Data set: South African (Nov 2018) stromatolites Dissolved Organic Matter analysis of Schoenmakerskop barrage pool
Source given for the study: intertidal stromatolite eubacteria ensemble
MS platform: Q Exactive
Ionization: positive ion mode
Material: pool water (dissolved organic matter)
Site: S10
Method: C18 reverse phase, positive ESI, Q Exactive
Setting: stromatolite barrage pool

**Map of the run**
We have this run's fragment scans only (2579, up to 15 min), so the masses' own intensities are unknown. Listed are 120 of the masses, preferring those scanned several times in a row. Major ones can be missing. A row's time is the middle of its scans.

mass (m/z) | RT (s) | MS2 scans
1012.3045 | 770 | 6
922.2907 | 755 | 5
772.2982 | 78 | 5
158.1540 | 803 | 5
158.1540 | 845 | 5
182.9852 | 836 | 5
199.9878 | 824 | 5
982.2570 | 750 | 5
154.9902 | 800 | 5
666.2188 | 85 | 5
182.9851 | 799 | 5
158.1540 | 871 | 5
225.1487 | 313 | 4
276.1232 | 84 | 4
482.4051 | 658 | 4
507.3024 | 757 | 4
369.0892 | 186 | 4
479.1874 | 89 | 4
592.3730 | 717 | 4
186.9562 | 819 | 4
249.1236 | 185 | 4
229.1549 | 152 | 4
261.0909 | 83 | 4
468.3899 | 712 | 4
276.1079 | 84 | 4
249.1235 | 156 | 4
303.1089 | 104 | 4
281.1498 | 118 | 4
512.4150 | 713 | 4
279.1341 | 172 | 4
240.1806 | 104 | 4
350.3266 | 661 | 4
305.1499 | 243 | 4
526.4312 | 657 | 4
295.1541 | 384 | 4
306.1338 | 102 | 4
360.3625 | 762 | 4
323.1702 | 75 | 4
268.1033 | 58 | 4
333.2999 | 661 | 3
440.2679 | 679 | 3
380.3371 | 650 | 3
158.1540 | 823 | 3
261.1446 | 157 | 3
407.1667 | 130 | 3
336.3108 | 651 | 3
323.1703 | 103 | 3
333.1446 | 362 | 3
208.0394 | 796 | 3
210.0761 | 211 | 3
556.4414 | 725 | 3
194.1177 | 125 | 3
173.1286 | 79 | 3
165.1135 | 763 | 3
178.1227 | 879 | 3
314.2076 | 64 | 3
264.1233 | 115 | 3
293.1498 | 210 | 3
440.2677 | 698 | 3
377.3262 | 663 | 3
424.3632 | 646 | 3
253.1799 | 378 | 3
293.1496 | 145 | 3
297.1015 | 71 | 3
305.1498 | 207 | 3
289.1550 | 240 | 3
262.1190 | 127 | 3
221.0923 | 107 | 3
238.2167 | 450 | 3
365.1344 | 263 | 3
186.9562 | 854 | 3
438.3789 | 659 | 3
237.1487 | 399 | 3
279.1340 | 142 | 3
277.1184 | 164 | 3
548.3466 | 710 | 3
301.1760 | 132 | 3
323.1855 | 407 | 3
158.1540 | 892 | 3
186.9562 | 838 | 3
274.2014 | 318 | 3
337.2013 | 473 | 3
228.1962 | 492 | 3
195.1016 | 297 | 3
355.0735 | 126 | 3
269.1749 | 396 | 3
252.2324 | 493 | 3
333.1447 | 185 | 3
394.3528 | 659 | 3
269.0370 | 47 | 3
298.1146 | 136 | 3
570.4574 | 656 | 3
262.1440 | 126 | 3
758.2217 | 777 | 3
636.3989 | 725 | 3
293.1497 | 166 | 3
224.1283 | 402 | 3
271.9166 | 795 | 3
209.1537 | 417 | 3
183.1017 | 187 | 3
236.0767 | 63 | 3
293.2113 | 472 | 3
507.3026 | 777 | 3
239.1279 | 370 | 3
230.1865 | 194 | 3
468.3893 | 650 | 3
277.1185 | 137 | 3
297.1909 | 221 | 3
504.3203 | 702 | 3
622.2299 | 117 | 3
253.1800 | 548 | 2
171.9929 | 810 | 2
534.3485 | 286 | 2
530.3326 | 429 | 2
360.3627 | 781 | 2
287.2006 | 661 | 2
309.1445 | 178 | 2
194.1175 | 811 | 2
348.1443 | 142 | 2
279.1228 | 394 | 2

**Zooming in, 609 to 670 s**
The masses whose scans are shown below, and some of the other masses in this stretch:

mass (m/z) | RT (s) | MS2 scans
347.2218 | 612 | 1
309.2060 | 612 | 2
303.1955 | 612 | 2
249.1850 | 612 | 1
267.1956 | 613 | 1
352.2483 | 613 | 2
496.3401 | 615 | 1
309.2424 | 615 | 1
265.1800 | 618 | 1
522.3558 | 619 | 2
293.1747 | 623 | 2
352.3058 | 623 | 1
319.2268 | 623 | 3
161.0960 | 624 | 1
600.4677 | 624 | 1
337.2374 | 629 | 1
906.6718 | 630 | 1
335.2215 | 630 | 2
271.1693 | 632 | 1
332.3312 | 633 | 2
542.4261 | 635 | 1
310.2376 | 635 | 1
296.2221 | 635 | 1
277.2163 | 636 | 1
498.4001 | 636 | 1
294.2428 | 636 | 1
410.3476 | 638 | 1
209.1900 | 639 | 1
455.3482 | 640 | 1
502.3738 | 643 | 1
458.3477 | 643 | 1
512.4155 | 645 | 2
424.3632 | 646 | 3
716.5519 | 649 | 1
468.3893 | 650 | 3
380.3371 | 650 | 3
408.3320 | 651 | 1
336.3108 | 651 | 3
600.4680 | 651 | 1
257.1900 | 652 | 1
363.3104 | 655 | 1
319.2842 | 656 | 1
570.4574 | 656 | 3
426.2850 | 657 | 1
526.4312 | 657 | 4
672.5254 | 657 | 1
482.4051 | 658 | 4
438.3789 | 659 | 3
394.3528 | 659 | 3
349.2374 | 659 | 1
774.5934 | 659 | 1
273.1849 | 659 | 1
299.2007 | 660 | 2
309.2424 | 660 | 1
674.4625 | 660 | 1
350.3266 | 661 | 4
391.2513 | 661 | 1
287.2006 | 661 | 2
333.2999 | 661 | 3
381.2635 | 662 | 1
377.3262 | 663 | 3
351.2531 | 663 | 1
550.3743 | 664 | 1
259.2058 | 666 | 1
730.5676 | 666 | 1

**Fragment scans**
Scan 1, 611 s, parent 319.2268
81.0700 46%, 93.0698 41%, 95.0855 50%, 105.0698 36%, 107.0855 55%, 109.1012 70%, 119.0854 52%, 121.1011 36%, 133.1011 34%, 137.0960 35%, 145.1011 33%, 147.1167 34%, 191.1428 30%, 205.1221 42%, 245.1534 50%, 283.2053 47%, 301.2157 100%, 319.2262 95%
The ion is C20H31O3+.
Fragment ions: m/z 319.2262 C20H31O3+ precursor; m/z 301.2157 C20H29O2+ loss of H2O; m/z 283.2053 C20H27O+ loss of 2 H2O; m/z 245.1534 C16H21O2+ loss of C4H10O; m/z 205.1221 C13H17O2+; m/z 191.1428 C13H19O+; m/z 147.1167 C11H15+; m/z 145.1011 C11H13+; m/z 137.0960 C9H13O+; m/z 133.1011 C10H13+; m/z 119.0854 C9H11+; m/z 109.1012 C8H13+; m/z 107.0855 C8H11+; m/z 105.0698 C8H9+; m/z 95.0855 C7H11+; m/z 93.0698 C7H9+; m/z 81.0700 C6H9+

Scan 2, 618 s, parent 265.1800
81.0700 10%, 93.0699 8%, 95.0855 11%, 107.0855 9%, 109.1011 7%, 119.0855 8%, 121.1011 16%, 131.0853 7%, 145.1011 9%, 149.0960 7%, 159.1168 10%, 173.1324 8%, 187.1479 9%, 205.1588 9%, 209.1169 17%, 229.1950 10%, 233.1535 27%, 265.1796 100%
The ion is C16H25O3+.
Fragment ions: m/z 265.1796 C16H25O3+ precursor; m/z 233.1535 C15H21O2+ loss of CH4O; m/z 209.1169 C12H17O3+ loss of C4H8; m/z 205.1588 C14H21O+ loss of C2H4O2; m/z 187.1479 C14H19+ loss of C2H6O3; m/z 173.1324 C13H17+ loss of C3H8O3; m/z 159.1168 C12H15+; m/z 149.0960 C10H13O+; m/z 145.1011 C11H13+; m/z 131.0853 C10H11+; m/z 119.0855 C9H11+; m/z 109.1011 C8H13+; m/z 107.0855 C8H11+; m/z 95.0855 C7H11+; m/z 93.0699 C7H9+; m/z 81.0700 C6H9+

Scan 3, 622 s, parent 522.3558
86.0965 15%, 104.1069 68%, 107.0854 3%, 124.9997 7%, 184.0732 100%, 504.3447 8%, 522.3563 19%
Fragments are those of a lysophosphatidylcholine. Mass fits LPC 18:1, C26H52NO7P, as [M+H]+. Double-bond position and branching are not determined.
Fragment ions: m/z 522.3563 C26H53NO7P+ precursor; m/z 504.3447 C26H51NO6P+ loss of H2O; m/z 184.0732 C5H15NO4P+; m/z 124.9997 C2H6O4P+; m/z 104.1069 C5H14NO+; m/z 86.0965 C5H12N+

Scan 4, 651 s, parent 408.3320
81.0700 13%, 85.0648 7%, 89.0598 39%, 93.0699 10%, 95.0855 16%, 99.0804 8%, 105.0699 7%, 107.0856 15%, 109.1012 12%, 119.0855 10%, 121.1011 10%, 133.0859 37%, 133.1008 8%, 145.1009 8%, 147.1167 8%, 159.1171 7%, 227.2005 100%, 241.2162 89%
The ion is C21H46NO6+. This scan alone may not settle the call. Some main peaks are unassigned, so the spectrum may be mixed.

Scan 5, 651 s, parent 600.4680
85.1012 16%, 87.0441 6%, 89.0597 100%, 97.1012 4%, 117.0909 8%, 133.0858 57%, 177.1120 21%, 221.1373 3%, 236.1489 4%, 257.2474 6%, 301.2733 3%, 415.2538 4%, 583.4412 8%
Tentatively CCCCCCCCCCOCC(C)OCC(C)OCCOCCOCCOCCOCCOCCOCCO or a related isomer (C30H62O10, [M+NH4]+). Class: Organooxygen compounds.
Structure candidates for C30H62O10 [M+NH4]+, most likely first: CCCCCCCCCCOCC(C)OCC(C)OCCOCCOCCOCCOCCOCCOCCO 0.37; Polidocanol, CCCCCCCCCCCCOCCOCCOCCOCCOCCOCCOCCOCCOCCO 0.03; not listed 0.60
Fragment ions: m/z 583.4412 C30H63O10+ loss of NH3; m/z 415.2538 C18H39O10+; m/z 257.2474 C16H33O2+; m/z 236.1489 C10H22NO5+; m/z 177.1120 C8H17O4+; m/z 133.0858 C6H13O3+; m/z 117.0909 C6H13O2+; m/z 97.1012 C7H13+; m/z 89.0597 C4H9O2+; m/z 87.0441 C4H7O2+; m/z 85.1012 C6H13+

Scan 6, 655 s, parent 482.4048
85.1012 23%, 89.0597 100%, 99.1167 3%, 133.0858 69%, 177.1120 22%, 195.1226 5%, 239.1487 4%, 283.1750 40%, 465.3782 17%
C25H56NO7+; most likely C25H52O7 as [M+NH4]+. No structure assigned. Class: Organooxygen compounds.
Fragment ions: m/z 465.3782 C25H53O7+ loss of NH3; m/z 283.1750 C12H27O7+; m/z 239.1487 C10H23O6+; m/z 195.1226 C8H19O5+; m/z 85.1012 C6H13+

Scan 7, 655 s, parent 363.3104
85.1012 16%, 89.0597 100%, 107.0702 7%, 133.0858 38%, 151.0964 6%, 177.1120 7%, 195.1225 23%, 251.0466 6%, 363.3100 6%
The ion is C20H43O5+. Class: Organooxygen compounds.
Fragment ions: m/z 363.3100 C20H43O5+ precursor; m/z 195.1225 C8H19O5+; m/z 151.0964 C6H15O4+; m/z 107.0702 C4H11O3+; m/z 85.1012 C6H13+

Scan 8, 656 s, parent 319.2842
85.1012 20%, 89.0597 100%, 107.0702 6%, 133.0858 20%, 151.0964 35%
[M+H]+ of Triethylene Glycol Monododecyl Ether (C18H38O4); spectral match. CCCCCCCCCCCCOCCOCCOCCO Branching and double-bond position are not determined by this spectrum.
Fragment ions: m/z 151.0964 C6H15O4+; m/z 107.0702 C4H11O3+; m/z 85.1012 C6H13+

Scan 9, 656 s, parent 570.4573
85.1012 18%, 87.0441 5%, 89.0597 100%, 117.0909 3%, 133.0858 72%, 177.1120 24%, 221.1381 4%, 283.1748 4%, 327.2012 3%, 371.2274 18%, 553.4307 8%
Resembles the [M+NH4]+ spectrum of Polidocanol (CCCCCCCCCCCCOCCOCCOCCOCCOCCOCCOCCOCCOCCO, m/z 600.4681); the precursor differs by -CH2O. 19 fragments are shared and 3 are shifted. Formula C29H60O9, [M+NH4]+. Treat the relationship as a lead only.
Fragment ions: m/z 553.4307 C29H61O9+ loss of NH3; m/z 371.2274 C16H35O9+; m/z 327.2012 C14H31O8+; m/z 283.1748 C12H27O7+; m/z 221.1381 C10H21O5+; m/z 177.1120 C8H17O4+; m/z 133.0858 C6H13O3+; m/z 117.0909 C6H13O2+; m/z 89.0597 C4H9O2+; m/z 87.0441 C4H7O2+; m/z 85.1012 C6H13+

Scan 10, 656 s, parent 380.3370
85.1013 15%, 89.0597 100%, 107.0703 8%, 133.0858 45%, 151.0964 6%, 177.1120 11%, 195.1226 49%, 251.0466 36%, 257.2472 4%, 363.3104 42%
[M+NH4]+ of C20H42O5; probably 3,6,9,12-Tetraoxatetracosan-1-ol, CCCCCCCCCCCCOCCOCCOCCOCCO or a near isomer. Class: Organooxygen compounds.
Fragment ions: m/z 363.3104 C20H43O5+ loss of NH3; m/z 195.1226 C8H19O5+; m/z 151.0964 C6H15O4+; m/z 107.0703 C4H11O3+; m/z 85.1013 C6H13+

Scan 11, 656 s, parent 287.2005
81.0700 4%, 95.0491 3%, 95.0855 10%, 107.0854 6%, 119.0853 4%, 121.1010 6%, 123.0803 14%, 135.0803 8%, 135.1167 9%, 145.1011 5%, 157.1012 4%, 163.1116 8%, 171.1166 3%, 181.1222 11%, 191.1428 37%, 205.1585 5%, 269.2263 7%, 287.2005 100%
The ion is C19H27O2+.
Fragment ions: m/z 287.2005 C19H27O2+ precursor; m/z 205.1585 C14H21O+ loss of C5H6O; m/z 191.1428 C13H19O+ loss of C6H8O; m/z 181.1222 C11H17O2+; m/z 171.1166 C13H15+; m/z 163.1116 C11H15O+; m/z 157.1012 C12H13+; m/z 145.1011 C11H13+; m/z 135.1167 C10H15+; m/z 135.0803 C9H11O+; m/z 123.0803 C8H11O+; m/z 119.0853 C9H11+; m/z 107.0854 C8H11+; m/z 95.0855 C7H11+; m/z 95.0491 C6H7O+; m/z 81.0700 C6H9+

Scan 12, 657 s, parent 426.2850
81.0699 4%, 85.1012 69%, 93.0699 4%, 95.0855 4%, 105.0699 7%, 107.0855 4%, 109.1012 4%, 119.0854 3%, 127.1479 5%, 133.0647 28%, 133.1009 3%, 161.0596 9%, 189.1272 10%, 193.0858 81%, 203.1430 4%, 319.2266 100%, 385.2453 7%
The ion is C23H40NO6+.
Fragment ions: m/z 319.2266 C20H31O3+; m/z 193.0858 C11H13O3+; m/z 189.1272 C13H17O+; m/z 161.0596 C10H9O2+; m/z 133.0647 C9H9O+; m/z 127.1479 C9H19+; m/z 105.0699 C8H9+; m/z 85.1012 C6H13+

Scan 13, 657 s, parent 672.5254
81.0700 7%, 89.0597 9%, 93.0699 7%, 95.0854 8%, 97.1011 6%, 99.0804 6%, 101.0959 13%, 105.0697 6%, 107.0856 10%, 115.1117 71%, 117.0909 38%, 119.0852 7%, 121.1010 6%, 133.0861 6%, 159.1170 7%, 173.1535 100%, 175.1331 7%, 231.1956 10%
C34H74NO11+; most likely C34H70O11 as [M+NH4]+. No structure assigned. Class: Organooxygen compounds.
Structure candidates for C34H70O11 [M+NH4]+, most likely first: CCCCOC(C)COC(C)COC(C)COC(C)COC(C)COC(C)COC(C)COC(C)COC(C)COC(C)CO 0.15; CCCCOCC(C)OCC(C)OCC(C)OCC(C)OCC(C)OCC(C)OCC(C)OCC(C)OCC(C)OCC(C)O (in silico) 0.12; not listed 0.73
Fragment ions: m/z 231.1956 C13H27O3+; m/z 175.1331 C9H19O3+; m/z 173.1535 C10H21O2+; m/z 159.1170 C12H15+; m/z 133.0861 C6H13O3+; m/z 119.0852 C9H11+; m/z 117.0909 C6H13O2+; m/z 115.1117 C7H15O+; m/z 107.0856 C8H11+; m/z 105.0697 C8H9+; m/z 101.0959 C6H13O+; m/z 99.0804 C6H11O+; m/z 97.1011 C7H13+; m/z 95.0854 C7H11+; m/z 93.0699 C7H9+; m/z 89.0597 C4H9O2+; m/z 81.0700 C6H9+

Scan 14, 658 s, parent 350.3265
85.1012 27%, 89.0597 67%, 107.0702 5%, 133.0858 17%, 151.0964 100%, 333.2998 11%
Tentatively 2-[2-(2-tridecoxyethoxy)ethoxy]ethanol, CCCCCCCCCCCCCOCCOCCOCCO or a related isomer (C19H40O4, [M+NH4]+). Class: Organooxygen compounds.
Fragment ions: m/z 333.2998 C19H41O4+ loss of NH3; m/z 151.0964 C6H15O4+; m/z 107.0702 C4H11O3+; m/z 85.1012 C6H13+

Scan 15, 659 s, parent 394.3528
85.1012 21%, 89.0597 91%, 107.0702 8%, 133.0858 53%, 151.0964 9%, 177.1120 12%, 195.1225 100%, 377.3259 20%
C21H48NO5+; most likely C21H44O5 as [M+NH4]+. No structure assigned. Class: Organooxygen compounds.
Structure candidates for C21H44O5 [M+NH4]+, most likely first: 2-[2-[2-(2-tridecoxyethoxy)ethoxy]ethoxy]ethanol, CCCCCCCCCCCCCOCCOCCOCCOCCO 0.13; 2-[2-[2-(2-tridecan-7-yloxyethoxy)ethoxy]ethoxy]ethanol, CCCCCCC(CCCCCC)OCCOCCOCCOCCO 0.06; CCCCCCCCCCCC(C)OCCOCCOCCOCCO (in silico) 0.04; not listed 0.77
Fragment ions: m/z 377.3259 C21H45O5+ loss of NH3; m/z 195.1225 C8H19O5+; m/z 151.0964 C6H15O4+; m/z 107.0702 C4H11O3+; m/z 85.1012 C6H13+

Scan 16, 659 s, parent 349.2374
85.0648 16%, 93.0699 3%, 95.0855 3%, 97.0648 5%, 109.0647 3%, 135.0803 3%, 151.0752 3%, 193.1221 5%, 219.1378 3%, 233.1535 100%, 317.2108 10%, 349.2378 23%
The ion is C21H33O4+.
Fragment ions: m/z 349.2378 C21H33O4+ precursor; m/z 317.2108 C20H29O3+ loss of CH4O; m/z 233.1535 C15H21O2+; m/z 193.1221 C12H17O2+; m/z 97.0648 C6H9O+; m/z 85.0648 C5H9O+

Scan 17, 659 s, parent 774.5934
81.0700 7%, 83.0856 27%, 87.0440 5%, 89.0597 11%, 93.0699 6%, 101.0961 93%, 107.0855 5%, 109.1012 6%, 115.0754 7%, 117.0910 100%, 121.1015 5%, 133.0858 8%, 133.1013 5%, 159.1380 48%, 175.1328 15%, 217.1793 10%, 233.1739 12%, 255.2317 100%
Tentative composition C39H84NO13+. This spectrum alone may not be enough to confirm it.
Fragment ions: m/z 255.2317 C16H31O2+; m/z 233.1739 C12H25O4+; m/z 217.1793 C12H25O3+; m/z 175.1328 C9H19O3+; m/z 159.1380 C9H19O2+; m/z 133.1013 C10H13+; m/z 133.0858 C6H13O3+; m/z 117.0910 C6H13O2+; m/z 115.0754 C6H11O2+; m/z 109.1012 C8H13+; m/z 107.0855 C8H11+; m/z 101.0961 C6H13O+; m/z 93.0699 C7H9+; m/z 89.0597 C4H9O2+; m/z 87.0440 C4H7O2+; m/z 83.0856 C6H11+; m/z 81.0700 C6H9+

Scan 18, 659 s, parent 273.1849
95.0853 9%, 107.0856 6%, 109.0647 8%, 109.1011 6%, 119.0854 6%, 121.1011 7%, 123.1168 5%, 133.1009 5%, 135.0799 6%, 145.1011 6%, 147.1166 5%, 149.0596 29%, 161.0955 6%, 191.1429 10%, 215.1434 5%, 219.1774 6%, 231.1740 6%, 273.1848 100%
The ion is C18H25O2+.
Fragment ions: m/z 273.1848 C18H25O2+ precursor; m/z 231.1740 C16H23O+ loss of C2H2O; m/z 215.1434 C15H19O+ loss of C3H6O; m/z 191.1429 C13H19O+ loss of C5H6O; m/z 161.0955 C11H13O+; m/z 149.0596 C9H9O2+; m/z 147.1166 C11H15+; m/z 145.1011 C11H13+; m/z 135.0799 C9H11O+; m/z 133.1009 C10H13+; m/z 123.1168 C9H15+; m/z 119.0854 C9H11+; m/z 109.1011 C8H13+; m/z 109.0647 C7H9O+; m/z 107.0856 C8H11+; m/z 95.0853 C7H11+

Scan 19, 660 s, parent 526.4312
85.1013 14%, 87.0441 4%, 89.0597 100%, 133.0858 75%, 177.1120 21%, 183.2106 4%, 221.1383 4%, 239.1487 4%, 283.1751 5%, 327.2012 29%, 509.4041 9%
C27H60NO8+; most likely C27H56O8 as [M+NH4]+. No structure assigned. Class: Organooxygen compounds.
Structure candidates for C27H56O8 [M+NH4]+, most likely first: CCCCCCCCCCCCCOCCOCCOCCOCCOCCOCCOCCO 0.19; CCCCCCCCCCCC(C)OCCOCCOCCOCCOCCOCCOCCO (in silico) 0.10; not listed 0.71
Fragment ions: m/z 509.4041 C27H57O8+ loss of NH3; m/z 327.2012 C14H31O8+; m/z 283.1751 C12H27O7+; m/z 239.1487 C10H23O6+; m/z 85.1013 C6H13+

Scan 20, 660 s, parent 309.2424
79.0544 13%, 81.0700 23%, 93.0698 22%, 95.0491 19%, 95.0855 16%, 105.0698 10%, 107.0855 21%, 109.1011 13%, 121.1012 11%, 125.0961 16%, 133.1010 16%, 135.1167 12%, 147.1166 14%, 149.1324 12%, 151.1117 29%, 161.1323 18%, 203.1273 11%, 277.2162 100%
Likely the lipid FA 18:3;O methyl ester (C19H32O3, [M+H]+).
Fragment ions: m/z 277.2162 C18H29O2+ loss of CH4O; m/z 161.1323 C12H17+; m/z 151.1117 C10H15O+; m/z 149.1324 C11H17+; m/z 147.1166 C11H15+; m/z 135.1167 C10H15+; m/z 133.1010 C10H13+; m/z 125.0961 C8H13O+; m/z 109.1011 C8H13+; m/z 107.0855 C8H11+; m/z 105.0698 C8H9+; m/z 95.0855 C7H11+; m/z 95.0491 C6H7O+; m/z 93.0698 C7H9+; m/z 81.0700 C6H9+; m/z 79.0544 C6H7+

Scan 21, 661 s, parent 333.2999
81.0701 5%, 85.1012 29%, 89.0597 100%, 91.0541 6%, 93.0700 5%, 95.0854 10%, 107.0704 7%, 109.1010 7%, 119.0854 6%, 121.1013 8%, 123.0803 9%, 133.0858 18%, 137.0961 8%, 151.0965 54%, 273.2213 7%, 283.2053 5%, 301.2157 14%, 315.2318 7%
Elutes with scan 14, and the two masses fit one molecule, C19H40O4, as [M+NH4]+ there and [M+H]+ here. That would make the ion C19H41O4+.
Structure candidates for C19H40O4 [M+H]+, most likely first: 2-[2-(2-tridecoxyethoxy)ethoxy]ethanol, CCCCCCCCCCCCCOCCOCCOCCO 0.51; not listed 0.49
Fragment ions: m/z 151.0965 C6H15O4+; m/z 137.0961 C9H13O+; m/z 123.0803 C8H11O+; m/z 119.0854 C9H11+; m/z 109.1010 C8H13+; m/z 107.0704 C4H11O3+; m/z 95.0854 C7H11+; m/z 93.0700 C7H9+; m/z 91.0541 C7H7+; m/z 85.1012 C6H13+; m/z 81.0701 C6H9+

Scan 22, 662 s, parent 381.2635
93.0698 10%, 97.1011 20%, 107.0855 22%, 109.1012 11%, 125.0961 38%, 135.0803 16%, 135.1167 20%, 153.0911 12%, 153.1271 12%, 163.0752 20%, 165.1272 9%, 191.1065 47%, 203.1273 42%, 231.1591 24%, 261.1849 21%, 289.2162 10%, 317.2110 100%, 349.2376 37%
The ion is C22H37O5+.
Fragment ions: m/z 349.2376 C21H33O4+ loss of CH4O; m/z 317.2110 C20H29O3+; m/z 289.2162 C19H29O2+ loss of C3H8O3; m/z 261.1849 C17H25O2+; m/z 231.1591 C12H23O4+; m/z 203.1273 C10H19O4+; m/z 191.1065 C12H15O2+; m/z 165.1272 C11H17O+; m/z 163.0752 C10H11O2+; m/z 153.1271 C10H17O+; m/z 153.0911 C9H13O2+; m/z 135.1167 C10H15+; m/z 135.0803 C9H11O+; m/z 125.0961 C8H13O+; m/z 109.1012 C8H13+; m/z 107.0855 C8H11+; m/z 97.1011 C7H13+; m/z 93.0698 C7H9+

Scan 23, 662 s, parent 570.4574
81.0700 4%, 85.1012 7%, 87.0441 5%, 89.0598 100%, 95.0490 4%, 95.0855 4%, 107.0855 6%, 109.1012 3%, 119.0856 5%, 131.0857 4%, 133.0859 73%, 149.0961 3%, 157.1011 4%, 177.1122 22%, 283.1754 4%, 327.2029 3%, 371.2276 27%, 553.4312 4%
C29H64NO9+; most likely C29H60O9 as [M+NH4]+. No structure assigned. Class: Organooxygen compounds.
Fragment ions: m/z 371.2276 C16H35O9+; m/z 177.1122 C8H17O4+; m/z 133.0859 C6H13O3+; m/z 119.0856 C9H11+; m/z 107.0855 C8H11+; m/z 95.0855 C7H11+; m/z 89.0598 C4H9O2+; m/z 87.0441 C4H7O2+; m/z 85.1012 C6H13+

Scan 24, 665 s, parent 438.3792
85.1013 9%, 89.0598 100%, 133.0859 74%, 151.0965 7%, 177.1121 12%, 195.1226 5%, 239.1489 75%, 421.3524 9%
C23H52NO6+; most likely C23H48O6 as [M+NH4]+. No structure assigned. Class: Organooxygen compounds.
Structure candidates for C23H48O6 [M+NH4]+, most likely first: 2-[2-[2-[2-(2-tridecoxyethoxy)ethoxy]ethoxy]ethoxy]ethanol, CCCCCCCCCCCCCOCCOCCOCCOCCOCCO 0.22; CCCCCCCCCCCC(C)OCCOCCOCCOCCOCCO (in silico) 0.05; not listed 0.73
Fragment ions: m/z 421.3524 C23H49O6+ loss of NH3; m/z 239.1489 C10H23O6+; m/z 195.1226 C8H19O5+; m/z 151.0965 C6H15O4+; m/z 85.1013 C6H13+

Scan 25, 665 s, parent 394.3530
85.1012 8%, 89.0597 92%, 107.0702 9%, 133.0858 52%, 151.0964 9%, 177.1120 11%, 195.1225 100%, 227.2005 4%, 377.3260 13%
C21H48NO5+; most likely C21H44O5 as [M+NH4]+. No structure assigned. Class: Organooxygen compounds.
Structure candidates for C21H44O5 [M+NH4]+, most likely first: 2-[2-[2-(2-tridecoxyethoxy)ethoxy]ethoxy]ethanol, CCCCCCCCCCCCCOCCOCCOCCOCCO 0.13; 2-[2-[2-(2-tridecan-7-yloxyethoxy)ethoxy]ethoxy]ethanol, CCCCCCC(CCCCCC)OCCOCCOCCOCCO 0.06; CCCCCCCCCCCC(C)OCCOCCOCCOCCO (in silico) 0.04; not listed 0.77
Fragment ions: m/z 377.3260 C21H45O5+ loss of NH3; m/z 195.1225 C8H19O5+; m/z 151.0964 C6H15O4+; m/z 107.0702 C4H11O3+; m/z 85.1012 C6H13+

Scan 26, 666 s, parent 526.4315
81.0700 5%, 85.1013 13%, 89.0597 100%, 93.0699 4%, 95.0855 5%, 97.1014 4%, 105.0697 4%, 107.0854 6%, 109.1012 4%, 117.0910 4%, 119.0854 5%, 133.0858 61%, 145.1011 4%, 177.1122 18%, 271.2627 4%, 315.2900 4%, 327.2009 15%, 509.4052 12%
C27H60NO8+; most likely C27H56O8 as [M+NH4]+. No structure assigned. Class: Organooxygen compounds.
Structure candidates for C27H56O8 [M+NH4]+, most likely first: CCCCCCCCCCCCCOCCOCCOCCOCCOCCOCCOCCO 0.19; CCCCCCCCCCCC(C)OCCOCCOCCOCCOCCOCCOCCO (in silico) 0.10; not listed 0.71
Fragment ions: m/z 509.4052 C27H57O8+ loss of NH3; m/z 327.2009 C14H31O8+; m/z 271.2627 C17H35O2+; m/z 119.0854 C9H11+; m/z 107.0854 C8H11+; m/z 105.0697 C8H9+; m/z 95.0855 C7H11+; m/z 93.0699 C7H9+; m/z 85.1013 C6H13+; m/z 81.0700 C6H9+

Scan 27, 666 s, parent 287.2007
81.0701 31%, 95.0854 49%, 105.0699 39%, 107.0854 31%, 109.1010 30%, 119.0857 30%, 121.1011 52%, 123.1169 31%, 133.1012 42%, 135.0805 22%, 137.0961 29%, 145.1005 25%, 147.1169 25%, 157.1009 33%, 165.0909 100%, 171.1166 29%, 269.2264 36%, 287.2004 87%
The ion is C19H27O2+. May be an in-source fragment.
Fragment ions: m/z 287.2004 C19H27O2+ precursor; m/z 171.1166 C13H15+; m/z 165.0909 C10H13O2+; m/z 157.1009 C12H13+; m/z 147.1169 C11H15+; m/z 145.1005 C11H13+; m/z 137.0961 C9H13O+; m/z 135.0805 C9H11O+; m/z 133.1012 C10H13+; m/z 123.1169 C9H15+; m/z 119.0857 C9H11+; m/z 109.1010 C8H13+; m/z 107.0854 C8H11+; m/z 105.0699 C8H9+; m/z 95.0854 C7H11+; m/z 81.0701 C6H9+

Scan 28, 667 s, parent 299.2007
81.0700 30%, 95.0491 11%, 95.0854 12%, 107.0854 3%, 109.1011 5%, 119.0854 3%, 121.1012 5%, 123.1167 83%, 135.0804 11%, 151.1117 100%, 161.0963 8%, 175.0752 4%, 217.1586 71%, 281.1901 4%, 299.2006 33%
The ion is C20H27O2+. Class: Prenol lipids.
Fragment ions: m/z 299.2006 C20H27O2+ precursor; m/z 217.1586 C15H21O+ loss of C5H6O; m/z 161.0963 C11H13O+; m/z 151.1117 C10H15O+; m/z 135.0804 C9H11O+; m/z 123.1167 C9H15+; m/z 109.1011 C8H13+; m/z 95.0854 C7H11+; m/z 95.0491 C6H7O+; m/z 81.0700 C6H9+

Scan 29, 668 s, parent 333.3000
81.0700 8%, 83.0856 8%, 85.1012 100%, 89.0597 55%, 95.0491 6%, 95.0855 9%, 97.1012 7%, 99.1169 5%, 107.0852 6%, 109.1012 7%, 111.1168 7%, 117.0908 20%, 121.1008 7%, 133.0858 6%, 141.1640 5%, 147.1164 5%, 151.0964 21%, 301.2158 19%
Appears at about the same time as scan 14, and together they fit one molecule, C19H40O4, as [M+NH4]+ there and [M+H]+ here. That would make the ion C19H41O4+.
Structure candidates for C19H40O4 [M+H]+, most likely first: 1-[1-(1-decoxypropan-2-yloxy)propan-2-yloxy]propan-2-ol, CCCCCCCCCCOCC(C)OCC(C)OCC(C)O 0.26; 2-[2-(2-tridecoxyethoxy)ethoxy]ethanol, CCCCCCCCCCCCCOCCOCCOCCO 0.11; CC(CO)OCC(C)OCC(C)OC(C)(C)C(C)CC(C)(C)C 0.03; not listed 0.60
Fragment ions: m/z 151.0964 C6H15O4+; m/z 147.1164 C11H15+; m/z 141.1640 C10H21+; m/z 117.0908 C6H13O2+; m/z 111.1168 C8H15+; m/z 109.1012 C8H13+; m/z 107.0852 C8H11+; m/z 99.1169 C7H15+; m/z 97.1012 C7H13+; m/z 95.0855 C7H11+; m/z 95.0491 C6H7O+; m/z 85.1012 C6H13+; m/z 83.0856 C6H11+; m/z 81.0700 C6H9+

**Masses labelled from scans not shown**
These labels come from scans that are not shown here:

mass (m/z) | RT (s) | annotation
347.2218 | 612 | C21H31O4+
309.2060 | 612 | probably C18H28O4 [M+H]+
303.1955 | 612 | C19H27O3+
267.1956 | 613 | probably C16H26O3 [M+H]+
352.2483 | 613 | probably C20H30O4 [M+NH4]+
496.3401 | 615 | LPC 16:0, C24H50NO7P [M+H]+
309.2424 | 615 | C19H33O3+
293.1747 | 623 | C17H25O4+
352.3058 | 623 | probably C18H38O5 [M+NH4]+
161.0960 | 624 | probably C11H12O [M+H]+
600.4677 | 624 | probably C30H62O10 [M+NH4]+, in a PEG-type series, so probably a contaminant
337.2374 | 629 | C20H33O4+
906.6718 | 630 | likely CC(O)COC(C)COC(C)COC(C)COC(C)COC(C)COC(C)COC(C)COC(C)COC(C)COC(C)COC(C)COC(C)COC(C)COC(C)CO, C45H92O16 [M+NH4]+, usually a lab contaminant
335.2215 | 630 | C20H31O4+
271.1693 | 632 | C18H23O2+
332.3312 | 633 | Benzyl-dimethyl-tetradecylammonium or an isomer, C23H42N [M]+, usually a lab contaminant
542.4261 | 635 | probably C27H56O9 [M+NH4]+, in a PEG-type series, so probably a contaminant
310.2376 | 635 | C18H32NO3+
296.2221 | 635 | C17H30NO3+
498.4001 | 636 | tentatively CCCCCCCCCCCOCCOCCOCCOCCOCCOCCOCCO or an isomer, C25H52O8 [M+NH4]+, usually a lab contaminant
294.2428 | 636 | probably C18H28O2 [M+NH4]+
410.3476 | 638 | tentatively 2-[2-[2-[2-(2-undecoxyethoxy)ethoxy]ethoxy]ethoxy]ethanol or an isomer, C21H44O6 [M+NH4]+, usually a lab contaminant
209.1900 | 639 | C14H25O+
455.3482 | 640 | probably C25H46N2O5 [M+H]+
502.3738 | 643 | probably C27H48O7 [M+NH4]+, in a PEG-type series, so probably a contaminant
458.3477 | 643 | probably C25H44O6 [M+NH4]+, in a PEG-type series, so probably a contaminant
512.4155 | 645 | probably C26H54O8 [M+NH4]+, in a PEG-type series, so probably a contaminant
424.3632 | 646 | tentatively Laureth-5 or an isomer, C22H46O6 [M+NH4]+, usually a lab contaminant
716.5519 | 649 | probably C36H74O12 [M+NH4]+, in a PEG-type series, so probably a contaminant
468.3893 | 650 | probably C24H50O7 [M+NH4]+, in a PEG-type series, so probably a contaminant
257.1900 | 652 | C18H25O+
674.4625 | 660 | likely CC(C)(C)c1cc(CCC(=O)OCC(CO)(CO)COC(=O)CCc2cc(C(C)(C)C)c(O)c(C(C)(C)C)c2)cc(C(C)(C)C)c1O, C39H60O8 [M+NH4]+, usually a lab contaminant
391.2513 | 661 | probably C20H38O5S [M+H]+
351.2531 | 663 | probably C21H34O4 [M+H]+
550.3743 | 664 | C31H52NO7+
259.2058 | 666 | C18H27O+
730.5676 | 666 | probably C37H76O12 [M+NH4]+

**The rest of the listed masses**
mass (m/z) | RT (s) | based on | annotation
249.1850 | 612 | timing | probably [M+H-H2O]+ of the molecule that gives 267.1956 (C16H26O3)
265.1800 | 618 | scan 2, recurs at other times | C16H25O3+ (perhaps background, or a peak's tail)
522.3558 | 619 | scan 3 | LPC 18:1, C26H52NO7P [M+H]+
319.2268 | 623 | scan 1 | C20H31O3+
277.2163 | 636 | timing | probably [M+H]+ of the molecule that gives 294.2428 (C18H28O2)
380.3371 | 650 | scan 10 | likely 3,6,9,12-Tetraoxatetracosan-1-ol or an isomer, C20H42O5 [M+NH4]+, usually a lab contaminant
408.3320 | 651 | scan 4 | probably C21H46NO6+ (the spectrum may be mixed)
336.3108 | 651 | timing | probably [M+NH4]+ of the molecule that gives 319.2842 (putatively Triethylene Glycol Monododecyl Ether or an isomer), usually a lab contaminant
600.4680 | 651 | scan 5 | tentatively CCCCCCCCCCOCC(C)OCC(C)OCCOCCOCCOCCOCCOCCOCCO or an isomer, C30H62O10 [M+NH4]+, usually a lab contaminant
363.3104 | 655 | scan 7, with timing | probably [M+H]+ of the molecule that gives 380.3371 (likely 3,6,9,12-Tetraoxatetracosan-1-ol or an isomer), usually a lab contaminant
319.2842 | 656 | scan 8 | putatively Triethylene Glycol Monododecyl Ether or an isomer, C18H38O4 [M+H]+, usually a lab contaminant
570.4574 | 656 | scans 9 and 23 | probably C29H60O9 [M+NH4]+, in a PEG-type series, so probably a contaminant
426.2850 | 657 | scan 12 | C23H40NO6+
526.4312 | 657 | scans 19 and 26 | probably C27H56O8 [M+NH4]+, in a PEG-type series, so probably a contaminant
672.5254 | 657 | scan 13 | probably C34H70O11 [M+NH4]+, in a PEG-type series, so probably a contaminant
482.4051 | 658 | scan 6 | probably C25H52O7 [M+NH4]+, in a PEG-type series, so probably a contaminant
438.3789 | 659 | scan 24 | probably C23H48O6 [M+NH4]+, in a PEG-type series, so probably a contaminant
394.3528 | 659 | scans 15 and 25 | probably C21H44O5 [M+NH4]+, in a PEG-type series, so probably a contaminant
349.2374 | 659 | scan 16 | C21H33O4+
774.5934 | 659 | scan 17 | tentatively C39H84NO13+
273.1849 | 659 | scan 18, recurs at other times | C18H25O2+ (perhaps background, or a peak's tail)
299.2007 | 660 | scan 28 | C20H27O2+
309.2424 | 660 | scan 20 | likely FA 18:3;O methyl ester, C19H32O3 [M+H]+
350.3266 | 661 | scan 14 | tentatively 2-[2-(2-tridecoxyethoxy)ethoxy]ethanol or an isomer, C19H40O4 [M+NH4]+, usually a lab contaminant
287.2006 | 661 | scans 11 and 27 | C19H27O2+
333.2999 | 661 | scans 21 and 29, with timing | probably [M+H]+ of the molecule that gives 350.3266 (tentatively 2-[2-(2-tridecoxyethoxy)ethoxy]ethanol or an isomer), usually a lab contaminant
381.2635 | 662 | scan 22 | C22H37O5+
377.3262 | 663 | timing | probably [M+H]+ of the molecule that gives 394.3528 (C21H44O5), in a PEG-type series, so probably a contaminant

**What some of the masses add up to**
- At 613 s, 2 masses probably come from one molecule, C16H26O3: 267.1956 [M+H]+ and 249.1850 [M+H-H2O]+.
- At 636 s, 2 masses probably come from one molecule, C18H28O2: 294.2428 [M+NH4]+ and 277.2163 [M+H]+.
- At 650 s, 2 masses probably come from one molecule, likely 3,6,9,12-Tetraoxatetracosan-1-ol or an isomer (C20H42O5), usually a lab contaminant: 380.3371 [M+NH4]+ and 363.3104 [M+H]+.
- At 656 s, 2 masses probably come from one molecule, putatively Triethylene Glycol Monododecyl Ether or an isomer (C18H38O4), usually a lab contaminant: 319.2842 [M+H]+ and 336.3108 [M+NH4]+.
- At 659 s, 2 masses probably come from one molecule, C21H44O5, in a PEG-type series, so probably a contaminant: 394.3528 [M+NH4]+ and 377.3262 [M+H]+.
- At 661 s, 2 masses probably come from one molecule, tentatively 2-[2-(2-tridecoxyethoxy)ethoxy]ethanol or an isomer (C19H40O4), usually a lab contaminant: 350.3266 [M+NH4]+ and 333.2999 [M+H]+.